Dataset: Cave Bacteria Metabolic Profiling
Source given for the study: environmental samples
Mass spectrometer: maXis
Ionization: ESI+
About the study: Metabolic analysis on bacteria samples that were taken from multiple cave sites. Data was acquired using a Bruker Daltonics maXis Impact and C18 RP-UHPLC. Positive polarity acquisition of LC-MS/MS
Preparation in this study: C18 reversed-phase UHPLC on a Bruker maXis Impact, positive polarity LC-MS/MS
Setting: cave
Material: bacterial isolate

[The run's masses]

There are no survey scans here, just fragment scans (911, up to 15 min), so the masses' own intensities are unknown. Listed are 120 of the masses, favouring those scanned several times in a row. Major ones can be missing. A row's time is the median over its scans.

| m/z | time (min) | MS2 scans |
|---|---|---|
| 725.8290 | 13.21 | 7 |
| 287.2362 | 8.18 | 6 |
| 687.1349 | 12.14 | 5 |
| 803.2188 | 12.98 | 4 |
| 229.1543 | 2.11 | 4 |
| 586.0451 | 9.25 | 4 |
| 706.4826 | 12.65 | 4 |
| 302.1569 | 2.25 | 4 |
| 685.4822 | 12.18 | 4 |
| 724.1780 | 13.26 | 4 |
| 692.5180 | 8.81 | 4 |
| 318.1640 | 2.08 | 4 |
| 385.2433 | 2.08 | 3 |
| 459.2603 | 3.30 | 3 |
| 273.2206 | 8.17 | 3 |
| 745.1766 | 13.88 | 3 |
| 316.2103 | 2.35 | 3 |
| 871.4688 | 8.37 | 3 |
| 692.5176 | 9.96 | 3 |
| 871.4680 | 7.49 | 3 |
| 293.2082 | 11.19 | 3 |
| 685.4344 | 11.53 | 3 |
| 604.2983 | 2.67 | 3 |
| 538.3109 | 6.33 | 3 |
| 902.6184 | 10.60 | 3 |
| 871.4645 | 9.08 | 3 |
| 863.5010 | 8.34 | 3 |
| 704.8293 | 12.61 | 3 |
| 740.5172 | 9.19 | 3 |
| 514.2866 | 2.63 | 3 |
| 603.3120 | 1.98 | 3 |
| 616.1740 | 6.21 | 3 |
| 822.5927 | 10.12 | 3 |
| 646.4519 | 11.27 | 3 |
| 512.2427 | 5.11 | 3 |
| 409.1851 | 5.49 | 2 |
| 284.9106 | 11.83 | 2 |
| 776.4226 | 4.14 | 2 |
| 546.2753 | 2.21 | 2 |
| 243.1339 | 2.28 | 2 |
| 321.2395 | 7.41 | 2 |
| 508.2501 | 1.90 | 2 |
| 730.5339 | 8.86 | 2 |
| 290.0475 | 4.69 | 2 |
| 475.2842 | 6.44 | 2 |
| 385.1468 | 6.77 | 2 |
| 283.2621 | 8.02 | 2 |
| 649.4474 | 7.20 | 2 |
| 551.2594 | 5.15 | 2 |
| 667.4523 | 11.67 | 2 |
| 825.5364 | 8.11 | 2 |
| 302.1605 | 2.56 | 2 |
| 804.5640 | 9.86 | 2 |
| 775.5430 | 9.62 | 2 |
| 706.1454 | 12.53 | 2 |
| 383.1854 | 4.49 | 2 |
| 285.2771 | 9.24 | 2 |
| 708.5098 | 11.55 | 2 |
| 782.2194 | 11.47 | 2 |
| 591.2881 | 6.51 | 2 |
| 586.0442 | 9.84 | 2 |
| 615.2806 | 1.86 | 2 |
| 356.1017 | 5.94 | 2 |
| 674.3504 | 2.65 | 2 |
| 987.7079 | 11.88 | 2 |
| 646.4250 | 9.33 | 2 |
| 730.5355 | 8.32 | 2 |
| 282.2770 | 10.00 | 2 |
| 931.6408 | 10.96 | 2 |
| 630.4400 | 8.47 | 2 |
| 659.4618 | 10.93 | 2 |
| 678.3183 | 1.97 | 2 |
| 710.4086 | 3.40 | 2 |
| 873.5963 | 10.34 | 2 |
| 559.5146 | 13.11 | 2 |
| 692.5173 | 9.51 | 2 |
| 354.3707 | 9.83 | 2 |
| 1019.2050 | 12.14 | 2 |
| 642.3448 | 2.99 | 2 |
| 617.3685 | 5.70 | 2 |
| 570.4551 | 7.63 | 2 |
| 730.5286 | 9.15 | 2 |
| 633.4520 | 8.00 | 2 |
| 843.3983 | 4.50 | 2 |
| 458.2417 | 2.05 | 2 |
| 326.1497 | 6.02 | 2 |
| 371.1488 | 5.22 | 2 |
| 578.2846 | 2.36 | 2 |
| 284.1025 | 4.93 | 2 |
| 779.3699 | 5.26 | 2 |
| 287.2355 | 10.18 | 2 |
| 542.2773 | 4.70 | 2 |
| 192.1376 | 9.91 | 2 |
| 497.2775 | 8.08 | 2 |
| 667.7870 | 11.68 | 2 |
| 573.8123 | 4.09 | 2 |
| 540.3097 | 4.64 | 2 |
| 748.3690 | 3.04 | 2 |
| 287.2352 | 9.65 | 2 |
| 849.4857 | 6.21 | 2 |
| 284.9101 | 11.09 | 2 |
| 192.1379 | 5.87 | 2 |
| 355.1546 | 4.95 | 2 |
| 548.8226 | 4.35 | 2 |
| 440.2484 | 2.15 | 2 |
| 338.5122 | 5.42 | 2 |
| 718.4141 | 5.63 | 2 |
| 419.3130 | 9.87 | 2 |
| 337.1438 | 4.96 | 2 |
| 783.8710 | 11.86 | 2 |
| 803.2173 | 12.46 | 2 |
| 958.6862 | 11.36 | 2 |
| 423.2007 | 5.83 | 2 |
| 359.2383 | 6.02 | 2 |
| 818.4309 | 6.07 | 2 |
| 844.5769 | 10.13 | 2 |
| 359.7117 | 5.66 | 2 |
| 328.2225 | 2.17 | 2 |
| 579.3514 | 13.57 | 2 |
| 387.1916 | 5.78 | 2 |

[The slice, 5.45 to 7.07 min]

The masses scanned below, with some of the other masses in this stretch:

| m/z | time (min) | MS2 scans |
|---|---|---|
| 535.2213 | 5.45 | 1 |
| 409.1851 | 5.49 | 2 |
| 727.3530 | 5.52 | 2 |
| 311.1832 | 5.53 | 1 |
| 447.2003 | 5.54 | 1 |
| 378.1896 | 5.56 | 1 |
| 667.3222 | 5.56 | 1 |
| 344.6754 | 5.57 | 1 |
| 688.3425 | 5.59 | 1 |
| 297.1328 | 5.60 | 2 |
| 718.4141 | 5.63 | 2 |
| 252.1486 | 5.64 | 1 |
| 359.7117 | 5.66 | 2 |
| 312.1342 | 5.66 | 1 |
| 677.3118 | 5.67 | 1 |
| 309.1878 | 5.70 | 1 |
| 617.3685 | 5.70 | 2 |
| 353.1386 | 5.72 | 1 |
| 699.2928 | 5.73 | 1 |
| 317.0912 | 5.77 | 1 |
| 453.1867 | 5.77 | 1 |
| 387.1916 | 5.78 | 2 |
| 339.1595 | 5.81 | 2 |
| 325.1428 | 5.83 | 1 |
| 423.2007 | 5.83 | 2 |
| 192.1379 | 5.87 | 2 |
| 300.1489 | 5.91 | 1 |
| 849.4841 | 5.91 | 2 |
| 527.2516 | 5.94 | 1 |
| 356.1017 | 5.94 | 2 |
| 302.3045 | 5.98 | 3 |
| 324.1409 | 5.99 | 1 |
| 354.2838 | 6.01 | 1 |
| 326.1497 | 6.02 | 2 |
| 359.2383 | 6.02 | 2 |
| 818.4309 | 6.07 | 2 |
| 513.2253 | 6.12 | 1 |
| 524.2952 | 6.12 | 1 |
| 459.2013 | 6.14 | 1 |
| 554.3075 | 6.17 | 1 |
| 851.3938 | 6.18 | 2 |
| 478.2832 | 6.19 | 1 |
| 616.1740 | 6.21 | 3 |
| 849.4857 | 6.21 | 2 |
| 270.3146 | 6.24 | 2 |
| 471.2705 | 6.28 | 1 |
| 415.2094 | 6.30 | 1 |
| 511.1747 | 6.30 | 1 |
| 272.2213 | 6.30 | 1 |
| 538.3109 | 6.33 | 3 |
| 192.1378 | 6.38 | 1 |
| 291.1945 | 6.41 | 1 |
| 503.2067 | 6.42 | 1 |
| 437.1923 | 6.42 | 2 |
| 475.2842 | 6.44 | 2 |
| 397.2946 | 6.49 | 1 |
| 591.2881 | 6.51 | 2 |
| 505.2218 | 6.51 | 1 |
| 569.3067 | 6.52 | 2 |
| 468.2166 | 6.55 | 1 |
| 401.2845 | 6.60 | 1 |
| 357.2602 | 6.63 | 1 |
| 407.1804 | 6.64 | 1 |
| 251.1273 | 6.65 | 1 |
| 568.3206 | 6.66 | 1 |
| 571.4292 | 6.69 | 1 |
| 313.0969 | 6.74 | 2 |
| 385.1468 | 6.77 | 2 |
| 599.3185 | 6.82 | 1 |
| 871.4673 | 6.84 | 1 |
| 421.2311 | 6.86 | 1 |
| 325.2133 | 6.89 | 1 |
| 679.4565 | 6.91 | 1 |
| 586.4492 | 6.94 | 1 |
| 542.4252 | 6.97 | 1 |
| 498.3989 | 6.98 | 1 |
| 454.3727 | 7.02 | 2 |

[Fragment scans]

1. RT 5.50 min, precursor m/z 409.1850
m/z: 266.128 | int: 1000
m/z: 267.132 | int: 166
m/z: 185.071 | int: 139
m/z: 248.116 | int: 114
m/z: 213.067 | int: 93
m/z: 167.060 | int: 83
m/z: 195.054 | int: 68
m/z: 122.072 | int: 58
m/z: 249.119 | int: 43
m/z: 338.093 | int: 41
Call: Tentatively CC(C)C(NC(=O)c1cc2c(cn1)[nH]c1ccccc12)C(=O)N1CCCC1C(=O)O or a related isomer (C22H24N4O4, [M+H]+). Estimated probability 0.59.
Peak assignments:
122.072 = C6H8N3+
167.060 = C11H7N2+
185.071 = C11H9N2O+
195.054 = C12H7N2O+
213.067 = C12H9N2O2+ (C10H16N2O2 lost)
248.116 = C16H14N3+ (C6H11NO4 lost)
266.128 = C16H16N3O+ (C6H9NO3 lost)

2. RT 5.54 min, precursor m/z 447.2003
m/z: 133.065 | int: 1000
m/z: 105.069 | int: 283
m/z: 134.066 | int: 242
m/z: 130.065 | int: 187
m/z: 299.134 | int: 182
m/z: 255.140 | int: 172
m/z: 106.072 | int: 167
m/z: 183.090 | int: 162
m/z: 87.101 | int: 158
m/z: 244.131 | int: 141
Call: Not annotated.

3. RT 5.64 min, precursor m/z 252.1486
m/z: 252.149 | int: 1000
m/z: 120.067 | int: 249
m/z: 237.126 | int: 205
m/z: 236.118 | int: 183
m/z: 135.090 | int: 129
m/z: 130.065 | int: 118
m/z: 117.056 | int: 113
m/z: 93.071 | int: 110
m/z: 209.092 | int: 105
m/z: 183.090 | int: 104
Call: Tentative composition C16H18N3+. Estimated probability 0.69.
Peak assignments:
93.071 = C7H9+ (C9H9N3 lost)
130.065 = C9H8N+ (C7H10N2 lost)
135.090 = C8H11N2+ (C8H7N lost)
236.118 = C15H14N3+ (CH4 lost)
252.149 = C16H18N3+ precursor

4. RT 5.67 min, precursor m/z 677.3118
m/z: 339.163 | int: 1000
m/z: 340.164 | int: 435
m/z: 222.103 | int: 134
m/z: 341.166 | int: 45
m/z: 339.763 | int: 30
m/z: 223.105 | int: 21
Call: Likely formula C22H18N4 ([2M+H]+, ion C44H37N8+). This ion alone may not settle the call. Estimated probability 0.76.
Peak assignments:
222.103 = C14H12N3+
339.163 = C22H19N4+

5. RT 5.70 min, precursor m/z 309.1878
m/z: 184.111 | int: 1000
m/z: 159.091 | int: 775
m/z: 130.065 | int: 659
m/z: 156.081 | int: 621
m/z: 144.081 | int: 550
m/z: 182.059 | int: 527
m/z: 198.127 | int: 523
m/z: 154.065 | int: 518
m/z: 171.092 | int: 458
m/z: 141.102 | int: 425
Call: Unassigned.

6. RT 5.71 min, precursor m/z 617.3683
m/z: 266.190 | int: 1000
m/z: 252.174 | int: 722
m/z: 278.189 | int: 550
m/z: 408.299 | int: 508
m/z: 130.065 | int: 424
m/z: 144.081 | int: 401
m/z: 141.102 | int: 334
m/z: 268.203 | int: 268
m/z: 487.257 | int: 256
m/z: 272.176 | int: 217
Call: Unknown.

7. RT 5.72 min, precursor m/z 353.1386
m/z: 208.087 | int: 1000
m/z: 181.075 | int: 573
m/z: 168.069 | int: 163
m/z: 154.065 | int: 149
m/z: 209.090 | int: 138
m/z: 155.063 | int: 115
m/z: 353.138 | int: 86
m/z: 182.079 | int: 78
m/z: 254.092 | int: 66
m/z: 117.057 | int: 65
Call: Likely formula C22H16N4O ([M+H]+, ion C22H17N4O+). Estimated probability 0.84.
Possible structures for C22H16N4O [M+H]+ (probability):
O=C(c1cncc(Cc2c[nH]c3ccccc23)n1)c1c[nH]c2ccccc12 (in silico): 0.15
O=C(c1cnc(Cc2c[nH]c3ccccc23)cn1)c1c[nH]c2ccccc12 (in silico): 0.03
none of these: 0.82
Peak assignments:
154.065 = C11H8N+ (C11H9N3O lost)
181.075 = C12H9N2+ (C10H8N2O lost)
208.087 = C13H10N3+ (C9H7NO lost)
353.138 = C22H17N4O+ precursor

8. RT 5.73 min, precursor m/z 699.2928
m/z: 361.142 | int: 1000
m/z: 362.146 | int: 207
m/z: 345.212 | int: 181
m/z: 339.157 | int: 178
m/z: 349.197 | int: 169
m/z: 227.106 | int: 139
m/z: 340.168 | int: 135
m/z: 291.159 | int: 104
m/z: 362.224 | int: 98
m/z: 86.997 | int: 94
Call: Appears at about the same time as scan 4, and together they fit one molecule, C22H18N4, as [2M+H]+ there and [2M+Na]+ here. The ion is then C44H36N8Na+.
Peak assignments:
227.106 = C11H11N6+

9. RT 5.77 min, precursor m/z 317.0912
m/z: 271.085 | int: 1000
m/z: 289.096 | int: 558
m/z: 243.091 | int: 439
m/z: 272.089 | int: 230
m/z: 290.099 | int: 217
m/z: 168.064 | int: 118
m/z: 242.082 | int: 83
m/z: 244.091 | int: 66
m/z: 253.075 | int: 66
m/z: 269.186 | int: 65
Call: Likely formula C19H12N2O3 ([M+H]+, ion C19H13N2O3+). Estimated probability 0.92.
Possible structures for C19H12N2O3 [M+H]+ (probability):
1-benzoyl-9H-pyrido[3,4-b]indole-3-carboxylic acid, O=C(O)c1cc2c([nH]c3ccccc32)c(C(=O)c2ccccc2)n1: 0.16
none of these: 0.84
Peak assignments:
243.091 = C17H11N2+ (C2H2O3 lost)
271.085 = C18H11N2O+ (CH2O2 lost)
289.096 = C18H13N2O2+ (CO lost)

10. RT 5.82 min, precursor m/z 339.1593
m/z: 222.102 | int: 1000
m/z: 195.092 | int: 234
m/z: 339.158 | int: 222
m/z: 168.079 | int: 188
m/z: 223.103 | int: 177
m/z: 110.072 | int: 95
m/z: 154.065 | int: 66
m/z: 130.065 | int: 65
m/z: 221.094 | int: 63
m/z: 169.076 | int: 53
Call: Likely formula C22H18N4 ([M+H]+, ion C22H19N4+). Estimated probability 0.96. Likely class: Indoles and derivatives.
Possible structures for C22H18N4 [M+H]+ (probability):
2,5-bis(3-indolylmethyl)pyrazine, c1ccc2c(Cc3cnc(Cc4c[nH]c5ccccc45)cn3)c[nH]c2c1: 0.45
none of these: 0.55
Peak assignments:
110.072 = C5H8N3+
130.065 = C9H8N+
154.065 = C11H8N+ (C11H11N3 lost)
168.079 = C12H10N+ (C10H9N3 lost)
169.076 = C11H9N2+ (C11H10N2 lost)
195.092 = C13H11N2+ (C9H8N2 lost)
222.102 = C14H12N3+ (C8H7N lost)
339.158 = C22H19N4+ precursor

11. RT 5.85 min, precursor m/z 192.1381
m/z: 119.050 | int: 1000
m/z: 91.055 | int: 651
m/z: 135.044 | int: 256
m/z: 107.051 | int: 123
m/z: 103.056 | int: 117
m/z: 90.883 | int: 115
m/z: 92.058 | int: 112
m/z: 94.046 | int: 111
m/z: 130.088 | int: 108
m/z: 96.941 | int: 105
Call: The ion is C12H18NO+. Estimated probability 0.99. Likely class: Benzene and substituted derivatives.
Peak assignments:
91.055 = C7H7+ (C5H11NO lost)
103.056 = C8H7+ (C4H11NO lost)
119.050 = C8H7O+ (C4H11N lost)

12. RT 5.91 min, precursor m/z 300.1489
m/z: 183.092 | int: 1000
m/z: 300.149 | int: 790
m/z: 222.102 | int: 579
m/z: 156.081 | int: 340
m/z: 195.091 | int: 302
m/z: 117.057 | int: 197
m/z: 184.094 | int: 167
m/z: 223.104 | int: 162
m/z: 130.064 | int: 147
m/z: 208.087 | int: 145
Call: Likely formula C20H17N3 ([M+H]+, ion C20H18N3+). Estimated probability 0.95. Likely class: Indoles and derivatives.
Possible structures for C20H17N3 [M+H]+ (probability):
c1ccc(Cc2cnc(Cc3c[nH]c4ccccc34)cn2)cc1 (in silico): 0.22
none of these: 0.78
Peak assignments:
130.064 = C9H8N+ (C11H10N2 lost)
156.081 = C11H10N+ (C9H8N2 lost)
183.092 = C12H11N2+ (C8H7N lost)
195.091 = C13H11N2+ (C7H7N lost)
208.087 = C13H10N3+ (C7H8 lost)
222.102 = C14H12N3+ (C6H6 lost)
300.149 = C20H18N3+ precursor

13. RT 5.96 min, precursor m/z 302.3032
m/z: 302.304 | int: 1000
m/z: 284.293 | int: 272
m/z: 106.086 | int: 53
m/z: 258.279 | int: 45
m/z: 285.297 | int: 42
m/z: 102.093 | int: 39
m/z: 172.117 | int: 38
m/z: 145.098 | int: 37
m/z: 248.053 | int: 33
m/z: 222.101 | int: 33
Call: Tentative composition C18H40NO2+. Estimated probability 0.69.
Peak assignments:
102.093 = C5H12NO+
106.086 = C4H12NO2+ (C14H28 lost)
258.279 = C16H36NO+ (C2H4O lost)
284.293 = C18H38NO+ (H2O lost)
302.304 = C18H40NO2+ precursor

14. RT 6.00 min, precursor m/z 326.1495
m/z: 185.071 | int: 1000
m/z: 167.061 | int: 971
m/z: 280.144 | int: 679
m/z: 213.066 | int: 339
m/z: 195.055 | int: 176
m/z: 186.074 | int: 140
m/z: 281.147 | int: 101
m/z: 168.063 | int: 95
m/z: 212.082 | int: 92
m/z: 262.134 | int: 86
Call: Likely formula C18H19N3O3 ([M+H]+, ion C18H20N3O3+). Estimated probability 1.00.
Possible structures for C18H19N3O3 [M+H]+ (probability):
CCC(C)C(NC(=O)c1cc2c(cn1)[nH]c1ccccc12)C(=O)O: 0.12
CCC(C)C(NC(=O)c1nccc2c1[nH]c1ccccc12)C(=O)O (in silico): 0.09
CC(C)CC(NC(=O)c1cc2c(cn1)[nH]c1ccccc12)C(=O)O: 0.05
none of these: 0.74
Peak assignments:
167.061 = C11H7N2+ (C7H13NO3 lost)
185.071 = C11H9N2O+ (C7H11NO2 lost)
195.055 = C12H7N2O+ (C6H13NO2 lost)
212.082 = C12H10N3O+ (C6H10O2 lost)
213.066 = C12H9N2O2+ (C6H11NO lost)
262.134 = C17H16N3+ (CH2O2 + H2O lost)
280.144 = C17H18N3O+ (CH2O2 lost)

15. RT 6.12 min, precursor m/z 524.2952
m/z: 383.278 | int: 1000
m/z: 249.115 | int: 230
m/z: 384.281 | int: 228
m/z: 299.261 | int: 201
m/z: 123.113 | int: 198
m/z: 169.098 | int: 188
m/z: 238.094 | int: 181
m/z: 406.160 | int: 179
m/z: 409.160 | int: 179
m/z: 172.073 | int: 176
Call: Mass differences fit C2H8NO4P to 383.278.

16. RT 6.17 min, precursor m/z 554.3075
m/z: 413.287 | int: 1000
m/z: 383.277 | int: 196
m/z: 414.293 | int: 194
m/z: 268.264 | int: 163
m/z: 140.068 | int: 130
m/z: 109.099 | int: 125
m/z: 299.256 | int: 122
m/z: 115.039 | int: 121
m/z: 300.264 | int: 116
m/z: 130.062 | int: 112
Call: Tentatively the lipid PE 20:1;O2 (C25H48NO10P, [M+H]+). Estimated probability 0.58.
Peak assignments:
109.099 = C8H13+
115.039 = C5H7O3+
268.264 = C17H34NO+
299.256 = C18H35O3+
383.277 = C22H39O5+ (C3H10NO5P lost)
413.287 = C23H41O6+ (C2H8NO4P lost)
414.293 = C19H45NO6P+ (C6H4O4 lost)

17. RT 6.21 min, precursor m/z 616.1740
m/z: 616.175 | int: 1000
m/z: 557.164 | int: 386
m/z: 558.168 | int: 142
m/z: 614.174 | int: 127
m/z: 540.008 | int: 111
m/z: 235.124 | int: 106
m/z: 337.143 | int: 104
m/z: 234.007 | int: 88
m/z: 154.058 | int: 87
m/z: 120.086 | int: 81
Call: No annotation.

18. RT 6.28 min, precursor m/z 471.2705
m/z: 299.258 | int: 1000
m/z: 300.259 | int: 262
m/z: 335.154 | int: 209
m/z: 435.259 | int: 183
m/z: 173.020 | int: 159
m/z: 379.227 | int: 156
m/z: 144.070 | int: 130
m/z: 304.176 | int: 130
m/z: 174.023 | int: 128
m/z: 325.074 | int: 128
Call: Tentatively the lipid LPG 15:0 (C21H43O9P, [M+H]+). This scan alone may not settle the call. Estimated probability 0.68.
Peak assignments:
173.020 = C3H10O6P+
299.258 = C18H35O3+ (C3H9O6P lost)
379.227 = C18H36O6P+ (C3H8O3 lost)

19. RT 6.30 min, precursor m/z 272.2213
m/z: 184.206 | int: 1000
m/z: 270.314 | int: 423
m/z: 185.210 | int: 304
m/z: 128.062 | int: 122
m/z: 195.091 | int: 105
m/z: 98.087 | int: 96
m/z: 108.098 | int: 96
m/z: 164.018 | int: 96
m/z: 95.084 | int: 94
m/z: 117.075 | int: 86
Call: Tentative composition C15H30NO3+. Estimated probability 0.84.
Possible structures for C15H29NO3 [M+H]+ (probability):
2-acetamidotridecanoic acid, CCCCCCCCCCCC(NC(C)=O)C(=O)O: 0.20
none of these: 0.80
Peak assignments:
95.084 = C7H11+ (C8H19NO3 lost)
184.206 = C12H26N+ (C3H4O3 lost)

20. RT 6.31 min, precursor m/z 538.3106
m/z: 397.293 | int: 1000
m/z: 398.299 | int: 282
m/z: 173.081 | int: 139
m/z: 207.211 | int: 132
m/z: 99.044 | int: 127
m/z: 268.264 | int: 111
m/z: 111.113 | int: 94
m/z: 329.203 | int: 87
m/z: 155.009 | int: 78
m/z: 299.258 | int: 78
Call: Tentatively the lipid PE 20:1;O (C25H48NO9P, [M+H]+). Estimated probability 0.60.
Peak assignments:
99.044 = C5H7O2+
155.009 = C3H8O5P+
173.081 = C8H13O4+
207.211 = C15H27+
268.264 = C17H34NO+
299.258 = C18H35O3+
397.293 = C23H41O5+ (C2H8NO4P lost)

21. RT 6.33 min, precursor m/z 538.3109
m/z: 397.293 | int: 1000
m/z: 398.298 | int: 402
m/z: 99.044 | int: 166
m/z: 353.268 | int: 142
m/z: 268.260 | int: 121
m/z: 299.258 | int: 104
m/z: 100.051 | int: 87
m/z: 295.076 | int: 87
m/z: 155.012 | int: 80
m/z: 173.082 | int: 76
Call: Tentatively the lipid PE 20:1;O (C25H48NO9P, [M+H]+). Estimated probability 0.52.
Peak assignments:
99.044 = C5H7O2+
173.082 = C8H13O4+
268.260 = C17H34NO+
299.258 = C18H35O3+
353.268 = C21H37O4+ (C4H12NO5P lost)
397.293 = C23H41O5+ (C2H8NO4P lost)

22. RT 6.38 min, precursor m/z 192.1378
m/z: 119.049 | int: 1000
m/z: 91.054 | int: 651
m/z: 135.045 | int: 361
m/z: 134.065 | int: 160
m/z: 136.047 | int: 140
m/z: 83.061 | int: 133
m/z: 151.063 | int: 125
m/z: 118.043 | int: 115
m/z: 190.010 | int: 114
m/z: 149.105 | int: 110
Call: The ion is C12H18NO+. Estimated probability 0.99. Likely class: Benzene and substituted derivatives.
Peak assignments:
91.054 = C7H7+ (C5H11NO lost)
119.049 = C8H7O+ (C4H11N lost)

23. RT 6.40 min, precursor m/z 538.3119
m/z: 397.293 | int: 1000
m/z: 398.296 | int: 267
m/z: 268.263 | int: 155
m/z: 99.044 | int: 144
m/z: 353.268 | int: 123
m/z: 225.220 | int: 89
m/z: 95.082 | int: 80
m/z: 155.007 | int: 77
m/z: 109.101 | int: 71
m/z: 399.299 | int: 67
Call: Tentatively the lipid PE 20:1;O (C25H48NO9P, [M+H]+). Estimated probability 0.52.
Peak assignments:
99.044 = C5H7O2+
109.101 = C8H13+
225.220 = C15H29O+
268.263 = C17H34NO+
353.268 = C21H37O4+ (C4H12NO5P lost)
397.293 = C23H41O5+ (C2H8NO4P lost)

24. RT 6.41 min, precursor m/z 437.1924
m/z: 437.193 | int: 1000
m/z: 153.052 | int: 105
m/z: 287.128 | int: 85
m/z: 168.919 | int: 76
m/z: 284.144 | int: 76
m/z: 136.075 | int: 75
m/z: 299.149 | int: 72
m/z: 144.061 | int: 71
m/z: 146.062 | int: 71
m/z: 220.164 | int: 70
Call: Tentative composition C24H30NaO6+. This ion alone may not settle the call.

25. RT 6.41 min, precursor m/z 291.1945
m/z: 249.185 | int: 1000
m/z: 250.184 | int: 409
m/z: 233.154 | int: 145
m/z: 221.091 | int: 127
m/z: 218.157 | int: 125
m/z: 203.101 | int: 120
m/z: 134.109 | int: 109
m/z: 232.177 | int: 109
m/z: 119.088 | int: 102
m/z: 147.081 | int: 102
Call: Tentative composition C18H27O3+. Estimated probability 0.73.
Possible structures for C18H26O3 [M+H]+ (probability):
Inocoterone acetate, CCC1=C2CCC3(C)C(OC(C)=O)CCC3C2CCC1=O: 0.49
none of these: 0.51
Peak assignments:
147.081 = C10H11O+ (C8H16O2 lost)
233.154 = C15H21O2+ (C3H6O lost)
249.185 = C16H25O2+ (C2H2O lost)

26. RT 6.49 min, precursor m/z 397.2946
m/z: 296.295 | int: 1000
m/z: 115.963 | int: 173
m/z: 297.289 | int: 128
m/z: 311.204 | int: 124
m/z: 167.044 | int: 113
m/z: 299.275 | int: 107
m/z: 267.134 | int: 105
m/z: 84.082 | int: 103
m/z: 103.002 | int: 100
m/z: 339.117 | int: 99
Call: Low-mass fragments fit 103.002 C3H3O4+, 84.082 C5H10N+.

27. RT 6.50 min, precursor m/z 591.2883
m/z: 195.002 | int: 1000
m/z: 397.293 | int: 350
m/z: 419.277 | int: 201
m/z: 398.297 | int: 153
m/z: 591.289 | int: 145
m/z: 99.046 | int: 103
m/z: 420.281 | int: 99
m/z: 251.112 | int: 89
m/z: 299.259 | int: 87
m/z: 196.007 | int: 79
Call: Tentative composition C26H49NaO11P+.
Peak assignments:
99.046 = C5H7O2+
195.002 = C3H9NaO6P+
251.112 = C10H19O7+
299.259 = C18H35O3+
591.289 = C26H49NaO11P+ precursor

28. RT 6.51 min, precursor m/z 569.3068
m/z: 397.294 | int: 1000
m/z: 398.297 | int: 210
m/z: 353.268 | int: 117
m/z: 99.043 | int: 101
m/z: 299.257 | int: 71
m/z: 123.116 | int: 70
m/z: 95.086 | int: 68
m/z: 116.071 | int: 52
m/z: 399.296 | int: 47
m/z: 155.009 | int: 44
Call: Tentative composition C26H50O11P+.
Peak assignments:
95.086 = C7H11+
99.043 = C5H7O2+
123.116 = C9H15+
155.009 = C3H8O5P+
299.257 = C18H35O3+
353.268 = C21H37O4+
397.294 = C23H41O5+ (C3H9O6P lost)

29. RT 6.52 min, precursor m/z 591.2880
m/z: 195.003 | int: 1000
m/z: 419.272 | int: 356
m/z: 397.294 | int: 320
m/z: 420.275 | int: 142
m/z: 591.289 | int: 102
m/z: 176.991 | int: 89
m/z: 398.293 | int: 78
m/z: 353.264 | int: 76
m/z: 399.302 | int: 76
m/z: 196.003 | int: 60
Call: Tentative composition C26H49NaO11P+.
Peak assignments:
195.003 = C3H9NaO6P+
591.289 = C26H49NaO11P+ precursor

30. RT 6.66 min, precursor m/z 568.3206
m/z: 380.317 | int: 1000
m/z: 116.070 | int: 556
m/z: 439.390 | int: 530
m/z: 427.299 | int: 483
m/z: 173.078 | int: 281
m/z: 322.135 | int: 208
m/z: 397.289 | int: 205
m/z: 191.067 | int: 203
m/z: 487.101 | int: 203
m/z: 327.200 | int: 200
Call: Mass differences fit C2H8NO4P to 427.299. Low-mass fragments fit 116.070 C5H10NO2+.

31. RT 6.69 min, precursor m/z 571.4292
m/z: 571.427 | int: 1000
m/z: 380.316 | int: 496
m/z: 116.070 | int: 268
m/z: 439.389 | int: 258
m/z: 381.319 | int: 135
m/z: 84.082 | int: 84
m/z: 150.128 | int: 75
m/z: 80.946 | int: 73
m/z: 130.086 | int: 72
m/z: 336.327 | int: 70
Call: Mass differences fit C5H8O4 to 439.389. Low-mass fragments fit 150.128 C10H16N+, 116.070 C5H10NO2+, 84.082 C5H10N+.

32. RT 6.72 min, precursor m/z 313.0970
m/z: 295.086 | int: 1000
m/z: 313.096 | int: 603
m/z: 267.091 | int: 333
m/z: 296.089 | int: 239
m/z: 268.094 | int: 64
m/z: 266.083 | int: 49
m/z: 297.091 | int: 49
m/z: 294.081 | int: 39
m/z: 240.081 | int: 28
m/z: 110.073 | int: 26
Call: Tentative formulas, best first: C17H14FN2O3+ 0.75. Top candidate: [M+H]+ of C17H13FN2O3. If C17H14FN2O3+: assigned product ions: 295.086 C17H12FN2O2+, 267.091 C16H12FN2O+, 266.083 C16H12NO3+. Mass differences fit H2O to 295.086, CH2O2 to 267.091.

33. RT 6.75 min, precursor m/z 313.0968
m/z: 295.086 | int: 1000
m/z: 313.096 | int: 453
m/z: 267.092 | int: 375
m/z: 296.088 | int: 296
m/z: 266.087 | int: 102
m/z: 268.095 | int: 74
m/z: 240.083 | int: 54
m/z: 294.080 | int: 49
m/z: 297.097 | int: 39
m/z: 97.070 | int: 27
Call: Tentative formulas, best first: C20H13N2O2+ 0.72; C17H14FN2O3+ 0.27. Top candidate: [M+H]+ of C20H12N2O2. If C20H13N2O2+: fragment formulas: 295.086 C20H11N2O+, 267.092 C19H11N2+, 240.083 C18H10N+. Mass differences fit H2O to 295.086, CH2O2 to 267.092.

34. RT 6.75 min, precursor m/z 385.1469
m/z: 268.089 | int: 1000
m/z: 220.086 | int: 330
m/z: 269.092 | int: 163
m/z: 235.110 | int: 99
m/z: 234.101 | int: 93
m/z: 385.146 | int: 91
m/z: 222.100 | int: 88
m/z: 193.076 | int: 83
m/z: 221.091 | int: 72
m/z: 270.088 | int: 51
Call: No annotation.

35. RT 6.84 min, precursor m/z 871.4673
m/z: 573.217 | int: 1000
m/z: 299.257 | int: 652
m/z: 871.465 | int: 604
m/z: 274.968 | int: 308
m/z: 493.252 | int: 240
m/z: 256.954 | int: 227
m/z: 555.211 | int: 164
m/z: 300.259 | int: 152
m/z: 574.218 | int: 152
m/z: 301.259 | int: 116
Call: Unassigned.

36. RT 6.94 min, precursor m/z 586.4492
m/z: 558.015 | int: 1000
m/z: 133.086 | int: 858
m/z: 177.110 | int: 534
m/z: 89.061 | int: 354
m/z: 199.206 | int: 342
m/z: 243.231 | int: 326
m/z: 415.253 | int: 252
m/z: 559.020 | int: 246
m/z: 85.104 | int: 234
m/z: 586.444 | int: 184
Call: Tentative composition C29H64NO10+. This scan alone may not settle the call.

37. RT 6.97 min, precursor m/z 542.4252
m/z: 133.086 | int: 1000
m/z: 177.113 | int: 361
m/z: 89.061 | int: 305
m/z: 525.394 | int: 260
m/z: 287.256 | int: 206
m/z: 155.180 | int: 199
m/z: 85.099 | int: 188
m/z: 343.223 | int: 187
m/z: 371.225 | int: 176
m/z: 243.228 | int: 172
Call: Tentative composition C27H60NO9+. Estimated probability 0.58.
Possible structures for C27H56O9 [M+NH4]+ (probability):
CCCCCCCCCCCOCCOCCOCCOCCOCCOCCOCCOCCO: 0.27
none of these: 0.73
Peak assignments:
89.061 = C4H9O2+
133.086 = C6H13O3+
155.180 = C11H23+
177.113 = C8H17O4+
287.256 = C17H35O3+
371.225 = C16H35O9+ (C11H25N lost)

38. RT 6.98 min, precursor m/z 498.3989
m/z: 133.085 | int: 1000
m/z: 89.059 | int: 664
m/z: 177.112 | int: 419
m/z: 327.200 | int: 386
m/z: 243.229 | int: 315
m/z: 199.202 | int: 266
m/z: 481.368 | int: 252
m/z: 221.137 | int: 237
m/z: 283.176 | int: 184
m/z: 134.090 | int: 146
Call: Tentative composition C25H56NO8+. Estimated probability 0.58.
Possible structures for C25H52O8 [M+NH4]+ (probability):
CCCCCCCCCCCOCCOCCOCCOCCOCCOCCOCCO: 0.14
none of these: 0.86
Peak assignments:
89.059 = C4H9O2+
133.085 = C6H13O3+
177.112 = C8H17O4+
221.137 = C10H21O5+
243.229 = C15H31O2+
283.176 = C12H27O7+
327.200 = C14H31O8+ (C11H25N lost)
481.368 = C25H53O8+ (NH3 lost)

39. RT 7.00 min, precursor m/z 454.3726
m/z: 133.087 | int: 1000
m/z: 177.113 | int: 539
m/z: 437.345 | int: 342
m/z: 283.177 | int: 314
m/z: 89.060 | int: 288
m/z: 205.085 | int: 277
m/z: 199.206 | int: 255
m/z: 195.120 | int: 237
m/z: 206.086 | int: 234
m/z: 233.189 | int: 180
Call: Mass differences fit NH3 to 437.345. Low-mass fragments fit 89.060 C4H9O2+.

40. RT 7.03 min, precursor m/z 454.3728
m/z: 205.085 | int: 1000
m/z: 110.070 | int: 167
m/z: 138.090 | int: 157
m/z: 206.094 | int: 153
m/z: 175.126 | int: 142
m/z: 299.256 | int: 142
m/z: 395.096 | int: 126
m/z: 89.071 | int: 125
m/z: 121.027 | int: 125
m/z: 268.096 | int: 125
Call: Low-mass fragments fit 89.071 C3H9N2O+.

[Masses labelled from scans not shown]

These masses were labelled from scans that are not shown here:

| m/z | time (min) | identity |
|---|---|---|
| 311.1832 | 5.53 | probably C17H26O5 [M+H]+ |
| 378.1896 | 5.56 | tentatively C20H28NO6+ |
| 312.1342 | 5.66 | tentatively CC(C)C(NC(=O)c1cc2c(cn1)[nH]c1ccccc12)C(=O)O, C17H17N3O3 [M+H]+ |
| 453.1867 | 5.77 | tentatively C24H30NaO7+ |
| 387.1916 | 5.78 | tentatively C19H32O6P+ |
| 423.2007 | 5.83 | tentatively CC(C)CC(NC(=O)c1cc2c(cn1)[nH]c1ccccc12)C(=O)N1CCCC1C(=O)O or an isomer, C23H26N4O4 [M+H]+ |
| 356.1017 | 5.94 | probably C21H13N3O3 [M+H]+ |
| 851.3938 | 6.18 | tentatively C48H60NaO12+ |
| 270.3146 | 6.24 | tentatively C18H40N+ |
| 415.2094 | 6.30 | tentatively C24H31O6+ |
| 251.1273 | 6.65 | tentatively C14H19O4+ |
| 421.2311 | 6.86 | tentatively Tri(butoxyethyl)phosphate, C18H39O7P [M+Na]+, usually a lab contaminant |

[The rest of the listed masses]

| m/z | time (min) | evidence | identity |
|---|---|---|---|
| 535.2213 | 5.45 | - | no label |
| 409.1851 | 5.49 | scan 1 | tentatively CC(C)C(NC(=O)c1cc2c(cn1)[nH]c1ccccc12)C(=O)N1CCCC1C(=O)O or an isomer, C22H24N4O4 [M+H]+ |
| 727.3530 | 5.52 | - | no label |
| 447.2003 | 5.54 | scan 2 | no label |
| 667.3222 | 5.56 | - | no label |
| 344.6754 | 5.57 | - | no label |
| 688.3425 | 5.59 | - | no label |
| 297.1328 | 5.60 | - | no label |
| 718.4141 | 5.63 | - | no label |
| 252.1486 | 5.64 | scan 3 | tentatively C16H18N3+ |
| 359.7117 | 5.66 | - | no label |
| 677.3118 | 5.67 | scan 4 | probably C22H18N4 [2M+H]+ |
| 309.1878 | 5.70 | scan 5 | no label |
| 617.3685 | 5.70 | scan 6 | no label |
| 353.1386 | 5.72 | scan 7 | probably C22H16N4O [M+H]+ |
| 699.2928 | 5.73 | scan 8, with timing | probably [2M+Na]+ of the molecule that gives 339.1595 (C22H18N4) |
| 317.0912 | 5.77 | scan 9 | probably C19H12N2O3 [M+H]+ |
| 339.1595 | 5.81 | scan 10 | probably C22H18N4 [M+H]+ |
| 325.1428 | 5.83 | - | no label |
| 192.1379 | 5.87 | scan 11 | C12H18NO+ |
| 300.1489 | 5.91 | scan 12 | probably C20H17N3 [M+H]+ |
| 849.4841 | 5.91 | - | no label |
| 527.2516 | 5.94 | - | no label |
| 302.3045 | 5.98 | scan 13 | tentatively C18H40NO2+ |
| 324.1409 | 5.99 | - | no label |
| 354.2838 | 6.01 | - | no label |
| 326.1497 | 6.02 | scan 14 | probably C18H19N3O3 [M+H]+ |
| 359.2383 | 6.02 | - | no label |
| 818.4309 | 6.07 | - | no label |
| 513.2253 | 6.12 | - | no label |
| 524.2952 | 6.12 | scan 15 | no label |
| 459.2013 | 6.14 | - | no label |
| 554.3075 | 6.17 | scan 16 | tentatively PE 20:1;O2, C25H48NO10P [M+H]+ |
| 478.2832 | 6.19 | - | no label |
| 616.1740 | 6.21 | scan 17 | no label |
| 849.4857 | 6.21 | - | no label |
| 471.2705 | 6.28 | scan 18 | tentatively LPG 15:0, C21H43O9P [M+H]+ |
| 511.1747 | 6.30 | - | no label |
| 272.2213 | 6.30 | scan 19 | tentatively C15H30NO3+ |
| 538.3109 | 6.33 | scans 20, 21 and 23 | tentatively PE 20:1;O, C25H48NO9P [M+H]+ |
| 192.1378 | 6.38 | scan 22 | C12H18NO+ |
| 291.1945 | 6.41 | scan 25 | tentatively C18H27O3+ |
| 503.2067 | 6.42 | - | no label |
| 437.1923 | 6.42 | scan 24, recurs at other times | tentatively C24H30NaO6+ (perhaps background, or a peak's tail) |
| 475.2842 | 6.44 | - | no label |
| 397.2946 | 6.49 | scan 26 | no label |
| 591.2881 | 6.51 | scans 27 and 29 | tentatively C26H49NaO11P+ |
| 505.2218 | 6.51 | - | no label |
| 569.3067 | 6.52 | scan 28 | tentatively C26H50O11P+ |
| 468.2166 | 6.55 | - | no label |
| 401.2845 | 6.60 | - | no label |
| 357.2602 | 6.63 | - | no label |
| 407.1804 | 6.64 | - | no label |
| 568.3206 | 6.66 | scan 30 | no label |
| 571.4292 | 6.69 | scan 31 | no label |
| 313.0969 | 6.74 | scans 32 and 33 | no label |
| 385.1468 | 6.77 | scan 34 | no label |
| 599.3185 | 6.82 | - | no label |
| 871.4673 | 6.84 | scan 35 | no label |
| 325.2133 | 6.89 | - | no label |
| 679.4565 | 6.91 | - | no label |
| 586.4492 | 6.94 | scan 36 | tentatively C29H64NO10+ |
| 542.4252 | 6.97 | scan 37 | tentatively C27H60NO9+ |
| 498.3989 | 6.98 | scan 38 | tentatively C25H56NO8+ |
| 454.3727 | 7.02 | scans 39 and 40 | no label |

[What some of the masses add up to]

- At 5.81 min, 2 masses probably come from one molecule, C22H18N4: 339.1595 [M+H]+ and 699.2928 [2M+Na]+.